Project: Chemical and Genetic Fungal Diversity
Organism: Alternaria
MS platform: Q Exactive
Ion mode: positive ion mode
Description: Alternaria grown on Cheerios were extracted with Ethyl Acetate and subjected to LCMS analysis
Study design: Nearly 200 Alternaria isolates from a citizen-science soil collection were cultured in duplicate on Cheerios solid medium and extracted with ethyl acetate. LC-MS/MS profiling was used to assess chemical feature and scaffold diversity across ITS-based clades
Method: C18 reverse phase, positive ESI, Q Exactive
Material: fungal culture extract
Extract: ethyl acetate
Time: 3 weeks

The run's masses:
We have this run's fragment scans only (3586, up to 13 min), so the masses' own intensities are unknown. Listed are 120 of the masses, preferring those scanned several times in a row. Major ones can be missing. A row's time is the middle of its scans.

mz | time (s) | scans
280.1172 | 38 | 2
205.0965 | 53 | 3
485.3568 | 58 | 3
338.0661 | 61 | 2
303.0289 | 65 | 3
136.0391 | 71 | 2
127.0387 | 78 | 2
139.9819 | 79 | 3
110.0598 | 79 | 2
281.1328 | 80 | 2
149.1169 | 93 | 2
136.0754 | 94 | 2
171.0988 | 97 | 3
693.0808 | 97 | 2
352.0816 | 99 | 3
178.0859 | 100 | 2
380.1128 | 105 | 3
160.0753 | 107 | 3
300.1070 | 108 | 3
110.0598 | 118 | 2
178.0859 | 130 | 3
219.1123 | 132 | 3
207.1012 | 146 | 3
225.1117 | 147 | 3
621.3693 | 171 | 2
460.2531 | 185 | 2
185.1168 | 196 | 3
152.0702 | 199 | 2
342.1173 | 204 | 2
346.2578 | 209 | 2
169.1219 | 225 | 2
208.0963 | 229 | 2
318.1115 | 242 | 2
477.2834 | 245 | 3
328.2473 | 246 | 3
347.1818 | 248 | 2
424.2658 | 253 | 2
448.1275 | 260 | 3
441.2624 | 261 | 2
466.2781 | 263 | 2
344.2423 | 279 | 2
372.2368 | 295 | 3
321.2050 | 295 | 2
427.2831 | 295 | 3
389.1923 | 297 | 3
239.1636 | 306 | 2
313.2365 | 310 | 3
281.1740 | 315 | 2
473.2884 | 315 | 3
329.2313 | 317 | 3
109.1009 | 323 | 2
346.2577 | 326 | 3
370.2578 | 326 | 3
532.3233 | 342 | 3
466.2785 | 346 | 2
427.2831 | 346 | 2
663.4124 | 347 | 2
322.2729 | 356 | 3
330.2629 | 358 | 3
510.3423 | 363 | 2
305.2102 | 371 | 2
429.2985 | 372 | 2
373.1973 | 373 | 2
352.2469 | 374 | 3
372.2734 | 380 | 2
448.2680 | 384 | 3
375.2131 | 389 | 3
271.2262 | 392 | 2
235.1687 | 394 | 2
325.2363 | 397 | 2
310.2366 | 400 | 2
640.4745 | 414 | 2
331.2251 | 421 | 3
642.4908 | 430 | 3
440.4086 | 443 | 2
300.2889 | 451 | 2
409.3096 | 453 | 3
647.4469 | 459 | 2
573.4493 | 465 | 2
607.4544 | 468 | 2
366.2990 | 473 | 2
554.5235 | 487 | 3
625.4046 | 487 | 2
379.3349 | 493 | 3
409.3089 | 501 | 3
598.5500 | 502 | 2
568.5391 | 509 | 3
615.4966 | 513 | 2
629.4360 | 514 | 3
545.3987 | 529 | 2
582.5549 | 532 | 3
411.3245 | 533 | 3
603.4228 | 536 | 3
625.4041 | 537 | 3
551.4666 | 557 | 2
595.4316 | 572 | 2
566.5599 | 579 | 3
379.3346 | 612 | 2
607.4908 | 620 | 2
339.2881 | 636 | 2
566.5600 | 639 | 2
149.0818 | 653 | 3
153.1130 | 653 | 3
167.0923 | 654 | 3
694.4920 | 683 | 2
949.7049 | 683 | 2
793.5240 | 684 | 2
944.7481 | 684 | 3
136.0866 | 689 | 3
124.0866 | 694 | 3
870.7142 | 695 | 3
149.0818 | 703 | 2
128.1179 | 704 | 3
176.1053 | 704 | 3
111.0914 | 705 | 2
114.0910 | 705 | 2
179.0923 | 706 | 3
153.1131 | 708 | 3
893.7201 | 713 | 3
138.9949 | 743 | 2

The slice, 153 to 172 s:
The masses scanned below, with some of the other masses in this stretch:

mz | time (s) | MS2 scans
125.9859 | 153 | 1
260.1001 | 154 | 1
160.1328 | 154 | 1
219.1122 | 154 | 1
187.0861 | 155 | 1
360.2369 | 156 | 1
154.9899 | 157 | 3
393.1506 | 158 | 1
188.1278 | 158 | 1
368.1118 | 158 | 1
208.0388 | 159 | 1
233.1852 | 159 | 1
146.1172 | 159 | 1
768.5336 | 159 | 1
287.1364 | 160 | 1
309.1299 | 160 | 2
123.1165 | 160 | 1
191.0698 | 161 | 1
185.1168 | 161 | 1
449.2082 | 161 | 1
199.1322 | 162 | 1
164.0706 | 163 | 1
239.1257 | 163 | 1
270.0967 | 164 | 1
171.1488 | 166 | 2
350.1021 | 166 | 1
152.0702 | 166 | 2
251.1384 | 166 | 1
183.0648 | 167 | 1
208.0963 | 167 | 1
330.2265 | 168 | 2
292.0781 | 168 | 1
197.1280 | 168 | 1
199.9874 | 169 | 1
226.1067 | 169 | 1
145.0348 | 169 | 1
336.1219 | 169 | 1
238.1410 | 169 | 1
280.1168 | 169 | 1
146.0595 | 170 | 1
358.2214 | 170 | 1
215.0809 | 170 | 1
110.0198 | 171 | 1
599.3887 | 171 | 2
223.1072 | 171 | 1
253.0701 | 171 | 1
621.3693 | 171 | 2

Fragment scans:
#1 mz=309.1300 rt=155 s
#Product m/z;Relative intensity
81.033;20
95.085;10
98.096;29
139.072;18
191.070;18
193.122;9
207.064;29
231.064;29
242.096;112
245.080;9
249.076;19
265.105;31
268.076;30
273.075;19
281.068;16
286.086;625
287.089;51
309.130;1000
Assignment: Best ion formula, uncertain: C14H22NaO6+. Another ion of the same compound would help confirm this.

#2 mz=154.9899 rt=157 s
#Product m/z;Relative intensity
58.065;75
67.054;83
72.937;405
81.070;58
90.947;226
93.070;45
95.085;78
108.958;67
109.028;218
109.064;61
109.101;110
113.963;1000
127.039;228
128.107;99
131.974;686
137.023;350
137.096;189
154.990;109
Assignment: Likely iron adduct ion: FeC4H7N2O+.

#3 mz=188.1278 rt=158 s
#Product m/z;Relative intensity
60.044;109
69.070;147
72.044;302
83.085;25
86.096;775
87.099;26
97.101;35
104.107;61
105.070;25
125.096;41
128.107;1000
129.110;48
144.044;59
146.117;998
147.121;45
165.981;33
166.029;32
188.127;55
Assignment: Composition C9H18NO3+; not identified further. Possibly formed in the source.
Peak assignments: m/z 60.044 C2H6NO+; m/z 69.070 C5H9+; m/z 72.044 C3H6NO+; m/z 86.096 C5H12N+; m/z 104.107 C5H14NO+; m/z 125.096 C8H13O+; m/z 128.107 C7H14NO+; m/z 146.117 C7H16NO2+; m/z 188.127 C9H18NO3+ (precursor)

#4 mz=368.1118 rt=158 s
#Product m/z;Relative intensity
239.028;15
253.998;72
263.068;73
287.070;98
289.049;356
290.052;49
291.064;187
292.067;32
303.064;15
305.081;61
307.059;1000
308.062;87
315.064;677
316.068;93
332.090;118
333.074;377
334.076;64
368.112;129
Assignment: Likely formula C20H17NO6 ([M+H]+, ion C20H18NO6+).
Chance of each structure for C20H17NO6 [M+H]+: 0.09 CC(O)C1(N)CC(=O)c2c(O)c3c(c(O)c2C1)C(=O)c1ccccc1C3=O (in silico); 0.05 CC(=O)C1Cc2c(O)c3c(c(O)c2C(N)(O)C1)C(=O)c1ccccc1C3=O; 0.05 NCC(=O)C1Cc2c(O)c3c(c(O)c2C(O)C1)C(=O)c1ccccc1C3=O; 0.81 something else
Peak assignments: m/z 287.070 C19H11O3+; m/z 291.064 C18H11O4+; m/z 305.081 C19H13O4+; m/z 307.059 C18H11O5+; m/z 315.064 C20H11O4+; m/z 332.090 C20H14NO4+; m/z 333.074 C20H13O5+; m/z 368.112 C20H18NO6+ (precursor)

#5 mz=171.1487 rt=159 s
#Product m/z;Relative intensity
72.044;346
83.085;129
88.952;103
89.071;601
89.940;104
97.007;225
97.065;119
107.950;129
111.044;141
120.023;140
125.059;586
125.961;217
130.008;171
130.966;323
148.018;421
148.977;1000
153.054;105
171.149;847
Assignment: Composition C9H19N2O+; not identified further. This scan alone may not settle the call. Much of the strong signal is not assigned to this ion.

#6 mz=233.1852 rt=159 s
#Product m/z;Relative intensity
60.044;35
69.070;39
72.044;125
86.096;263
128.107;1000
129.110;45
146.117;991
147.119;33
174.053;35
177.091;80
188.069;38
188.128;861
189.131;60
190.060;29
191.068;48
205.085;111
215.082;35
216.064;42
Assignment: Composition C11H25N2O3+; not identified further.
Chance of each structure for C11H21NO3 [M+NH4]+: 0.18 7-(butanoylamino)heptanoic acid, CCCC(=O)NCCCCCCC(=O)O; 0.82 something else
Peak assignments: m/z 72.044 C3H6NO+; m/z 86.096 C5H12N+; m/z 128.107 C7H14NO+; m/z 146.117 C7H16NO2+; m/z 188.128 C9H18NO3+

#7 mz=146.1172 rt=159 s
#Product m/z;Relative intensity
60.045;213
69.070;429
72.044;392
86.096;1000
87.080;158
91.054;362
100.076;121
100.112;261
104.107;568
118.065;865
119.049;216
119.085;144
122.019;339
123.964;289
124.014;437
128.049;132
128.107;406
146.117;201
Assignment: Composition C7H16NO2+; not identified further. Possibly formed in the source.
Peak assignments: m/z 60.045 C2H6NO+; m/z 69.070 C5H9+; m/z 72.044 C3H6NO+; m/z 86.096 C5H12N+; m/z 87.080 C5H11O+; m/z 100.076 C5H10NO+; m/z 100.112 C6H14N+; m/z 104.107 C5H14NO+; m/z 128.107 C7H14NO+; m/z 146.117 C7H16NO2+ (precursor)

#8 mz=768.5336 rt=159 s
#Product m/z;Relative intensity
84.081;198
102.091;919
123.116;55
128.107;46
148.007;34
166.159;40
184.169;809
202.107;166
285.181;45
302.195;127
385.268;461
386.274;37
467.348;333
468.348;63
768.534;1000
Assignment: By mass alone: 123.116 C9H15+, 102.091 C5H12NO+, 84.081 C5H10N+. Commonly read as 84.081 (lysine or pipecolate immonium), though other structures fit.

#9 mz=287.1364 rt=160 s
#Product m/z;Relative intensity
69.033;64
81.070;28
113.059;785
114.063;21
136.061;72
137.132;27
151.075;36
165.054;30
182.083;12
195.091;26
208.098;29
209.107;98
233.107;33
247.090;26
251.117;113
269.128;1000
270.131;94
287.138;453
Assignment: By mass alone: 136.061 C5H6N5+, 113.059 C6H9O2+, 69.033 C4H5O+.

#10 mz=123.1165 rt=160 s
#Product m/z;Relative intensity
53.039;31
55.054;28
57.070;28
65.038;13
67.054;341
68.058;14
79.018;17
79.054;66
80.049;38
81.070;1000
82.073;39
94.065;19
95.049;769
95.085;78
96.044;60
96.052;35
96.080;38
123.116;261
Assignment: Composition C9H15+; not identified further.
Peak assignments: m/z 67.054 C5H7+; m/z 79.054 C6H7+; m/z 81.070 C6H9+; m/z 95.085 C7H11+; m/z 123.116 C9H15+ (precursor)

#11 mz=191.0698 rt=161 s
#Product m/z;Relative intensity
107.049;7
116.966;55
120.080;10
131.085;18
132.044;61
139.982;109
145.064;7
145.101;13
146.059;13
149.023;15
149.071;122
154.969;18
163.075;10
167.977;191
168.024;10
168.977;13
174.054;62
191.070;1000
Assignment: Best ion formula, uncertain: C11H11O3+. This scan alone may not settle the call.

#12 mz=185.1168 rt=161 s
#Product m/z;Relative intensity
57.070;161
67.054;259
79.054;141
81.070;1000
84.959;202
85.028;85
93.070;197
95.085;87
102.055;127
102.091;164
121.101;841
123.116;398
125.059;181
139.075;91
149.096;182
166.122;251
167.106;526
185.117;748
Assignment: Composition C10H17O3+; not identified further.
Peak assignments: m/z 57.070 C4H9+; m/z 67.054 C5H7+; m/z 79.054 C6H7+; m/z 81.070 C6H9+; m/z 85.028 C4H5O2+; m/z 93.070 C7H9+; m/z 95.085 C7H11+; m/z 123.116 C9H15+; m/z 125.059 C7H9O2+; m/z 139.075 C8H11O2+; m/z 149.096 C10H13O+; m/z 167.106 C10H15O2+; m/z 185.117 C10H17O3+ (precursor)

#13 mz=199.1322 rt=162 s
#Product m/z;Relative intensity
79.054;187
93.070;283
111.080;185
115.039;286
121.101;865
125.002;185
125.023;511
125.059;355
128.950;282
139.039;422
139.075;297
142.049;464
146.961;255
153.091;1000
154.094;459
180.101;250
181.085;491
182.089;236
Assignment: Composition C11H19O3+; not identified further. This scan alone may not settle the call.

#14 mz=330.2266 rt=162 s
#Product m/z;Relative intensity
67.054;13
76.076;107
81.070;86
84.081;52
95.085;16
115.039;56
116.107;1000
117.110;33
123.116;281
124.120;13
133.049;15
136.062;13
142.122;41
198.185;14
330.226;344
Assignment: Likely formula C17H31NO5 ([M+H]+, ion C17H32NO5+).
Chance of each structure for C17H31NO5 [M+H]+: 0.09 COCCN1C(C)(C)CC(OC(=O)CCCC(=O)O)CC1(C)C (in silico); 0.06 COCCN1C(C)(C)CC(OC(=O)CCC(=O)OC)CC1(C)C (in silico); 0.85 something else
Peak assignments: m/z 76.076 C3H10NO+; m/z 81.070 C6H9+; m/z 84.081 C5H10N+; m/z 115.039 C5H7O3+; m/z 116.107 C6H14NO+; m/z 123.116 C9H15+; m/z 142.122 C8H16NO+; m/z 330.226 C17H32NO5+ (precursor)

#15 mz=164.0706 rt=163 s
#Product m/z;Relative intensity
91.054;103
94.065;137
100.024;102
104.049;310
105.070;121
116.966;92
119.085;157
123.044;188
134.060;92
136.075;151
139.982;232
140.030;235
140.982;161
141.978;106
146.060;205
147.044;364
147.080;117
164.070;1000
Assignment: Best ion formula, uncertain: C9H10NO2+. This scan alone may not settle the call.
Peak assignments: m/z 91.054 C7H7+; m/z 94.065 C6H8N+; m/z 104.049 C7H6N+; m/z 105.070 C8H9+; m/z 123.044 C7H7O2+; m/z 134.060 C8H8NO+; m/z 136.075 C8H10NO+; m/z 146.060 C9H8NO+; m/z 147.044 C9H7O2+; m/z 164.070 C9H10NO2+ (precursor)

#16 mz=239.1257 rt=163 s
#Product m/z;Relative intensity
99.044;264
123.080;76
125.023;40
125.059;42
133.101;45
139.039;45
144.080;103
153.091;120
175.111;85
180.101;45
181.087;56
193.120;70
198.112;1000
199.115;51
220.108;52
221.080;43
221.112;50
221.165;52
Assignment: By mass alone: 153.091 C9H13O2+, 144.080 C10H10N+, 123.080 C8H11O+, 99.044 C5H7O2+.

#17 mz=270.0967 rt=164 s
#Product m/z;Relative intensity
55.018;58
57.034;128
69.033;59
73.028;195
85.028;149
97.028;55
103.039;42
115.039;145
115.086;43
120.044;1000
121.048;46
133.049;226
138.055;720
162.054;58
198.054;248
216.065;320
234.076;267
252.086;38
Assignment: Likely formula C12H15NO6 ([M+H]+, ion C12H16NO6+).
Chance of each structure for C12H15NO6 [M+H]+: 0.08 O=C(O)c1ccccc1NC1OC(CO)C(O)C1O; 0.06 2-[(3,4,5-trihydroxyoxan-2-yl)amino]benzoic acid, O=C(O)c1ccccc1NC1OCC(O)C(O)C1O; 0.86 something else
Peak assignments: m/z 55.018 C3H3O+; m/z 57.034 C3H5O+; m/z 69.033 C4H5O+; m/z 73.028 C3H5O2+; m/z 85.028 C4H5O2+; m/z 97.028 C5H5O2+; m/z 103.039 C4H7O3+; m/z 115.039 C5H7O3+; m/z 120.044 C7H6NO+; m/z 133.049 C5H9O4+; m/z 138.055 C7H8NO2+; m/z 162.054 C9H8NO2+; m/z 198.054 C12H8NO2+; m/z 216.065 C12H10NO3+; m/z 234.076 C12H12NO4+

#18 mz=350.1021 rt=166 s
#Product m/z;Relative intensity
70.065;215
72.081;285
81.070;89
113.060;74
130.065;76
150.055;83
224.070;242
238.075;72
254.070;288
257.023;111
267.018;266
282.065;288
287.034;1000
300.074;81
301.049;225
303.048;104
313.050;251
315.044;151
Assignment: Ranked ion formulas (unconfirmed): C14H22Cl2N3O3+, score 0.11. By mass alone: 130.065 C9H8N+, 113.060 C6H9O2+, 81.070 C6H9+, 72.081 C4H10N+, 70.065 C4H8N+. Commonly read as 70.065 (proline immonium), though other structures fit.

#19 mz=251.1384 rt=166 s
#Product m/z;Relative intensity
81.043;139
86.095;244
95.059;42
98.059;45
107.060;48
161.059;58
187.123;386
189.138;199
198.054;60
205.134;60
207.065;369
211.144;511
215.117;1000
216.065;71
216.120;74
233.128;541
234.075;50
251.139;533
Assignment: Likely formula C13H18N2O3 ([M+H]+, ion C13H19N2O3+).
Peak assignments: m/z 107.060 C6H7N2+; m/z 161.059 C10H9O2+; m/z 187.123 C12H15N2+; m/z 189.138 C12H17N2+; m/z 205.134 C12H17N2O+; m/z 215.117 C13H15N2O+; m/z 233.128 C13H17N2O2+; m/z 251.139 C13H19N2O3+ (precursor)

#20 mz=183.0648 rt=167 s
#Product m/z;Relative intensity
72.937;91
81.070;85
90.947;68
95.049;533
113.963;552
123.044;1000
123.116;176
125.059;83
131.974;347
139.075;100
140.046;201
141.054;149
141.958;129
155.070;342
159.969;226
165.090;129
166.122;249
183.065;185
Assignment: Likely formula C9H10O4 ([M+H]+, ion C9H11O4+).
Chance of each structure for C9H10O4 [M+H]+: 0.19 Syringaldehyde, COc1cc(C=O)cc(OC)c1O; 0.81 something else
Peak assignments: m/z 81.070 C6H9+; m/z 95.049 C6H7O+; m/z 123.044 C7H7O2+; m/z 125.059 C7H9O2+; m/z 139.075 C8H11O2+; m/z 140.046 C7H8O3+•; m/z 141.054 C7H9O3+; m/z 155.070 C8H11O3+; m/z 183.065 C9H11O4+ (precursor)

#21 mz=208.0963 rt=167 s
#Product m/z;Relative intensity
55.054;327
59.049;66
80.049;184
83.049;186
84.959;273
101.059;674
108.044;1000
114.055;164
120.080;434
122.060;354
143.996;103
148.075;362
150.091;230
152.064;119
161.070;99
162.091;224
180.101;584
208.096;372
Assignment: Composition C11H14NO3+; not identified further.
Peak assignments: m/z 55.054 C4H7+; m/z 59.049 C3H7O+; m/z 80.049 C5H6N+; m/z 83.049 C5H7O+; m/z 101.059 C5H9O2+; m/z 108.044 C6H6NO+; m/z 114.055 C5H8NO2+; m/z 120.080 C8H10N+; m/z 122.060 C7H8NO+; m/z 148.075 C9H10NO+; m/z 150.091 C9H12NO+; m/z 162.091 C10H12NO+; m/z 180.101 C10H14NO2+; m/z 208.096 C11H14NO3+ (precursor)

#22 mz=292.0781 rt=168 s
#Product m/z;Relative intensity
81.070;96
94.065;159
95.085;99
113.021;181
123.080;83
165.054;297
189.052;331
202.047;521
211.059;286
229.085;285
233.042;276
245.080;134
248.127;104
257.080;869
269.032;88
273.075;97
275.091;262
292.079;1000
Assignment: Appears at about the same time as scan 17, and together they fit one molecule, C12H15NO6, as [M+H]+ there and [M+Na]+ here. The ion is then C12H15NNaO6+.
Peak assignments: m/z 81.070 C6H9+; m/z 94.065 C6H8N+; m/z 95.085 C7H11+; m/z 113.021 C3H6NaO3+; m/z 123.080 C8H11O+; m/z 165.054 C9H9O3+; m/z 189.052 C9H10NaO3+; m/z 202.047 C9H9NNaO3+; m/z 211.059 C10H11O5+; m/z 233.042 C10H10NaO5+; m/z 292.079 C12H15NNaO6+ (precursor)

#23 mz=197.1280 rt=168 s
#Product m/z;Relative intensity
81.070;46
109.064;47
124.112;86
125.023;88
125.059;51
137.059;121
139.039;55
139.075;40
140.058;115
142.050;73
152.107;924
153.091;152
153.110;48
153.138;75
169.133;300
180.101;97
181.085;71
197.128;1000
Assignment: Composition C10H17N2O2+; not identified further.
Peak assignments: m/z 81.070 C6H9+; m/z 109.064 C7H9O+; m/z 124.112 C8H14N+; m/z 125.059 C7H9O2+; m/z 137.059 C8H9O2+; m/z 139.075 C8H11O2+; m/z 140.058 C6H8N2O2+•; m/z 152.107 C9H14NO+; m/z 153.091 C9H13O2+; m/z 153.138 C9H17N2+; m/z 169.133 C9H17N2O+; m/z 180.101 C10H14NO2+; m/z 197.128 C10H17N2O2+ (precursor)

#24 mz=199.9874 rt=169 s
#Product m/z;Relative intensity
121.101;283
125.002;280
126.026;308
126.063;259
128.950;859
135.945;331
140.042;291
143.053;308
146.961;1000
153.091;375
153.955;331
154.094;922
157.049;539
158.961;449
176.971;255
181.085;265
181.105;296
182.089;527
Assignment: Likely iron adduct ion: FeC5H8N2O3+. This scan alone may not settle the call.

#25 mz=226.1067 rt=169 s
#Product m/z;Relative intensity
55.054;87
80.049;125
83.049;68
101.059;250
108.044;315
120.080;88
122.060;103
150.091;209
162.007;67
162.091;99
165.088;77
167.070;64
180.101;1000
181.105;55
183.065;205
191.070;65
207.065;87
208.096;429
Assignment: Likely formula C11H15NO4 ([M+H]+, ion C11H16NO4+).
Chance of each structure for C11H15NO4 [M+H]+: 0.11 5-[2-formyl-5-(hydroxymethyl)pyrrol-1-yl]pentanoic acid, O=Cc1ccc(CO)n1CCCCC(=O)O (in silico); 0.89 something else
Peak assignments: m/z 55.054 C4H7+; m/z 80.049 C5H6N+; m/z 83.049 C5H7O+; m/z 101.059 C5H9O2+; m/z 108.044 C6H6NO+; m/z 120.080 C8H10N+; m/z 122.060 C7H8NO+; m/z 150.091 C9H12NO+; m/z 162.091 C10H12NO+; m/z 167.070 C9H11O3+; m/z 180.101 C10H14NO2+; m/z 183.065 C9H11O4+; m/z 191.070 C11H11O3+; m/z 208.096 C11H14NO3+

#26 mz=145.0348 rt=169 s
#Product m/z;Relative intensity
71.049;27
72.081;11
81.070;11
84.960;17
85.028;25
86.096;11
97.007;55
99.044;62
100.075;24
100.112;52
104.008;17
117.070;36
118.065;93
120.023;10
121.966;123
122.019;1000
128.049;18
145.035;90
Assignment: By mass alone: 99.044 C5H7O2+.

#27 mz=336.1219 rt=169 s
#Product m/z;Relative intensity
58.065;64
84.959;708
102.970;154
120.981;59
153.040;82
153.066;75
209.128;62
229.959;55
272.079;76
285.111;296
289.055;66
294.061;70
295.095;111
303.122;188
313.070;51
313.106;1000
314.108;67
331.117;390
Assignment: Likely calcium adduct ion: CaC14H22N3O4+.

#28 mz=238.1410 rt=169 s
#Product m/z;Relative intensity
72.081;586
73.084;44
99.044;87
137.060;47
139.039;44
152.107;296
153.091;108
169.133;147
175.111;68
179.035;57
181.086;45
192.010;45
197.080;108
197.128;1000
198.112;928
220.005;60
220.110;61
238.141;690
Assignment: Composition C11H21NNaO3+; not identified further. Another ion of the same compound would help confirm this.

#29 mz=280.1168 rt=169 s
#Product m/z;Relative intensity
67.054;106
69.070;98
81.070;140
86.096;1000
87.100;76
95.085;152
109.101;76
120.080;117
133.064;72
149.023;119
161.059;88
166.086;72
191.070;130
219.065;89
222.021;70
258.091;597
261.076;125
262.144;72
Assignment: Composition C14H18NO5+; not identified further.
Peak assignments: m/z 67.054 C5H7+; m/z 69.070 C5H9+; m/z 81.070 C6H9+; m/z 95.085 C7H11+; m/z 109.101 C8H13+; m/z 133.064 C9H9O+; m/z 149.023 C8H5O3+; m/z 161.059 C10H9O2+; m/z 166.086 C9H12NO2+; m/z 191.070 C11H11O3+; m/z 219.065 C12H11O4+

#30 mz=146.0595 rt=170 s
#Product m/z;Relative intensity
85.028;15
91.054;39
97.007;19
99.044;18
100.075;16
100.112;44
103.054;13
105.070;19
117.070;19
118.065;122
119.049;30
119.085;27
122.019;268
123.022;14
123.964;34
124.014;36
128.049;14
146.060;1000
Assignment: Best ion formula, uncertain: C9H8NO+.

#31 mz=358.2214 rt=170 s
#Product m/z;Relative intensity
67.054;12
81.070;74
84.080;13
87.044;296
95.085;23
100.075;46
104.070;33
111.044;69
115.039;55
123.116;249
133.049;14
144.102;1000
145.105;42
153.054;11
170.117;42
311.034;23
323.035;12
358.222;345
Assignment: Composition C18H32NO6+; not identified further.
Peak assignments: m/z 81.070 C6H9+; m/z 87.044 C4H7O2+; m/z 100.075 C5H10NO+; m/z 111.044 C6H7O2+; m/z 115.039 C5H7O3+; m/z 123.116 C9H15+; m/z 144.102 C7H14NO2+; m/z 170.117 C9H16NO2+; m/z 358.222 C18H32NO6+ (precursor)

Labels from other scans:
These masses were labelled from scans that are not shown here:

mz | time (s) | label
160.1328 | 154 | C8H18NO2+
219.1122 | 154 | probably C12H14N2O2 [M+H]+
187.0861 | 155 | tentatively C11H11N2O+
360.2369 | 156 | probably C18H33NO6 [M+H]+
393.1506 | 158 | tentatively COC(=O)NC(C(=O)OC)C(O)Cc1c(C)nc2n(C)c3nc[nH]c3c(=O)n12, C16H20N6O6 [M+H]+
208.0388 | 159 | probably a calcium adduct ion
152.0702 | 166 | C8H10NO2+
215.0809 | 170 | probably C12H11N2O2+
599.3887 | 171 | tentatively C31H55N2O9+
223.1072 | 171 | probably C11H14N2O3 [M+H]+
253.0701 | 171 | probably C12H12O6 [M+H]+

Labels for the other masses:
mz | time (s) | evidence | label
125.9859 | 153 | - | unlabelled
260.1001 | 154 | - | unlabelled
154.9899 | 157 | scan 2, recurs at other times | probably an iron adduct ion (perhaps background, or a peak's tail)
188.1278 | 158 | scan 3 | C9H18NO3+
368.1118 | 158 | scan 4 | probably C20H17NO6 [M+H]+
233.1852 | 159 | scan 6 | C11H25N2O3+
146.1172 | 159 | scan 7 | C7H16NO2+
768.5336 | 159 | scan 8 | unlabelled
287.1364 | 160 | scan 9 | unlabelled
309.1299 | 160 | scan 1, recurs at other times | tentatively C14H22NaO6+ (perhaps background, or a peak's tail)
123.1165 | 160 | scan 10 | C9H15+
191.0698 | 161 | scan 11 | tentatively C11H11O3+
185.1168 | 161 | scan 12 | C10H17O3+
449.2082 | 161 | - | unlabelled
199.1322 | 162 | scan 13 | probably C11H19O3+
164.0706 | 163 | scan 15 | tentatively C9H10NO2+
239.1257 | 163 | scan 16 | unlabelled
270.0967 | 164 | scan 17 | probably C12H15NO6 [M+H]+
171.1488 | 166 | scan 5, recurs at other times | probably C9H19N2O+ (the spectrum may be mixed) (perhaps background, or a peak's tail)
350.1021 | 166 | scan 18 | unlabelled
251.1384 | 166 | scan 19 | probably C13H18N2O3 [M+H]+
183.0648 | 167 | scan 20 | probably C9H10O4 [M+H]+
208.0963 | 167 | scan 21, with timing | probably [M+H-H2O]+ of the molecule that gives 226.1067 (C11H15NO4)
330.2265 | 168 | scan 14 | probably C17H31NO5 [M+H]+
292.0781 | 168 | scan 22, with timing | probably [M+Na]+ of the molecule that gives 270.0967 (C12H15NO6)
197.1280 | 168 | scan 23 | C10H17N2O2+
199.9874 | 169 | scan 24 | probably an iron adduct ion
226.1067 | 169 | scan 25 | probably C11H15NO4 [M+H]+
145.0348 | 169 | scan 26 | unlabelled
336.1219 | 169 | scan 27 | probably a calcium adduct ion
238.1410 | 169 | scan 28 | probably C11H21NNaO3+
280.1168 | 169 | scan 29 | C14H18NO5+
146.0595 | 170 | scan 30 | tentatively C9H8NO+
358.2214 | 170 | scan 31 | C18H32NO6+
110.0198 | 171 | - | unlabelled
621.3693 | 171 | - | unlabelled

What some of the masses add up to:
- At 164 s, 2 masses probably come from one molecule, C12H15NO6: 270.0967 [M+H]+ and 292.0781 [M+Na]+.
- At 169 s, 2 masses probably come from one molecule, C11H15NO4: 226.1067 [M+H]+ and 208.0963 [M+H-H2O]+.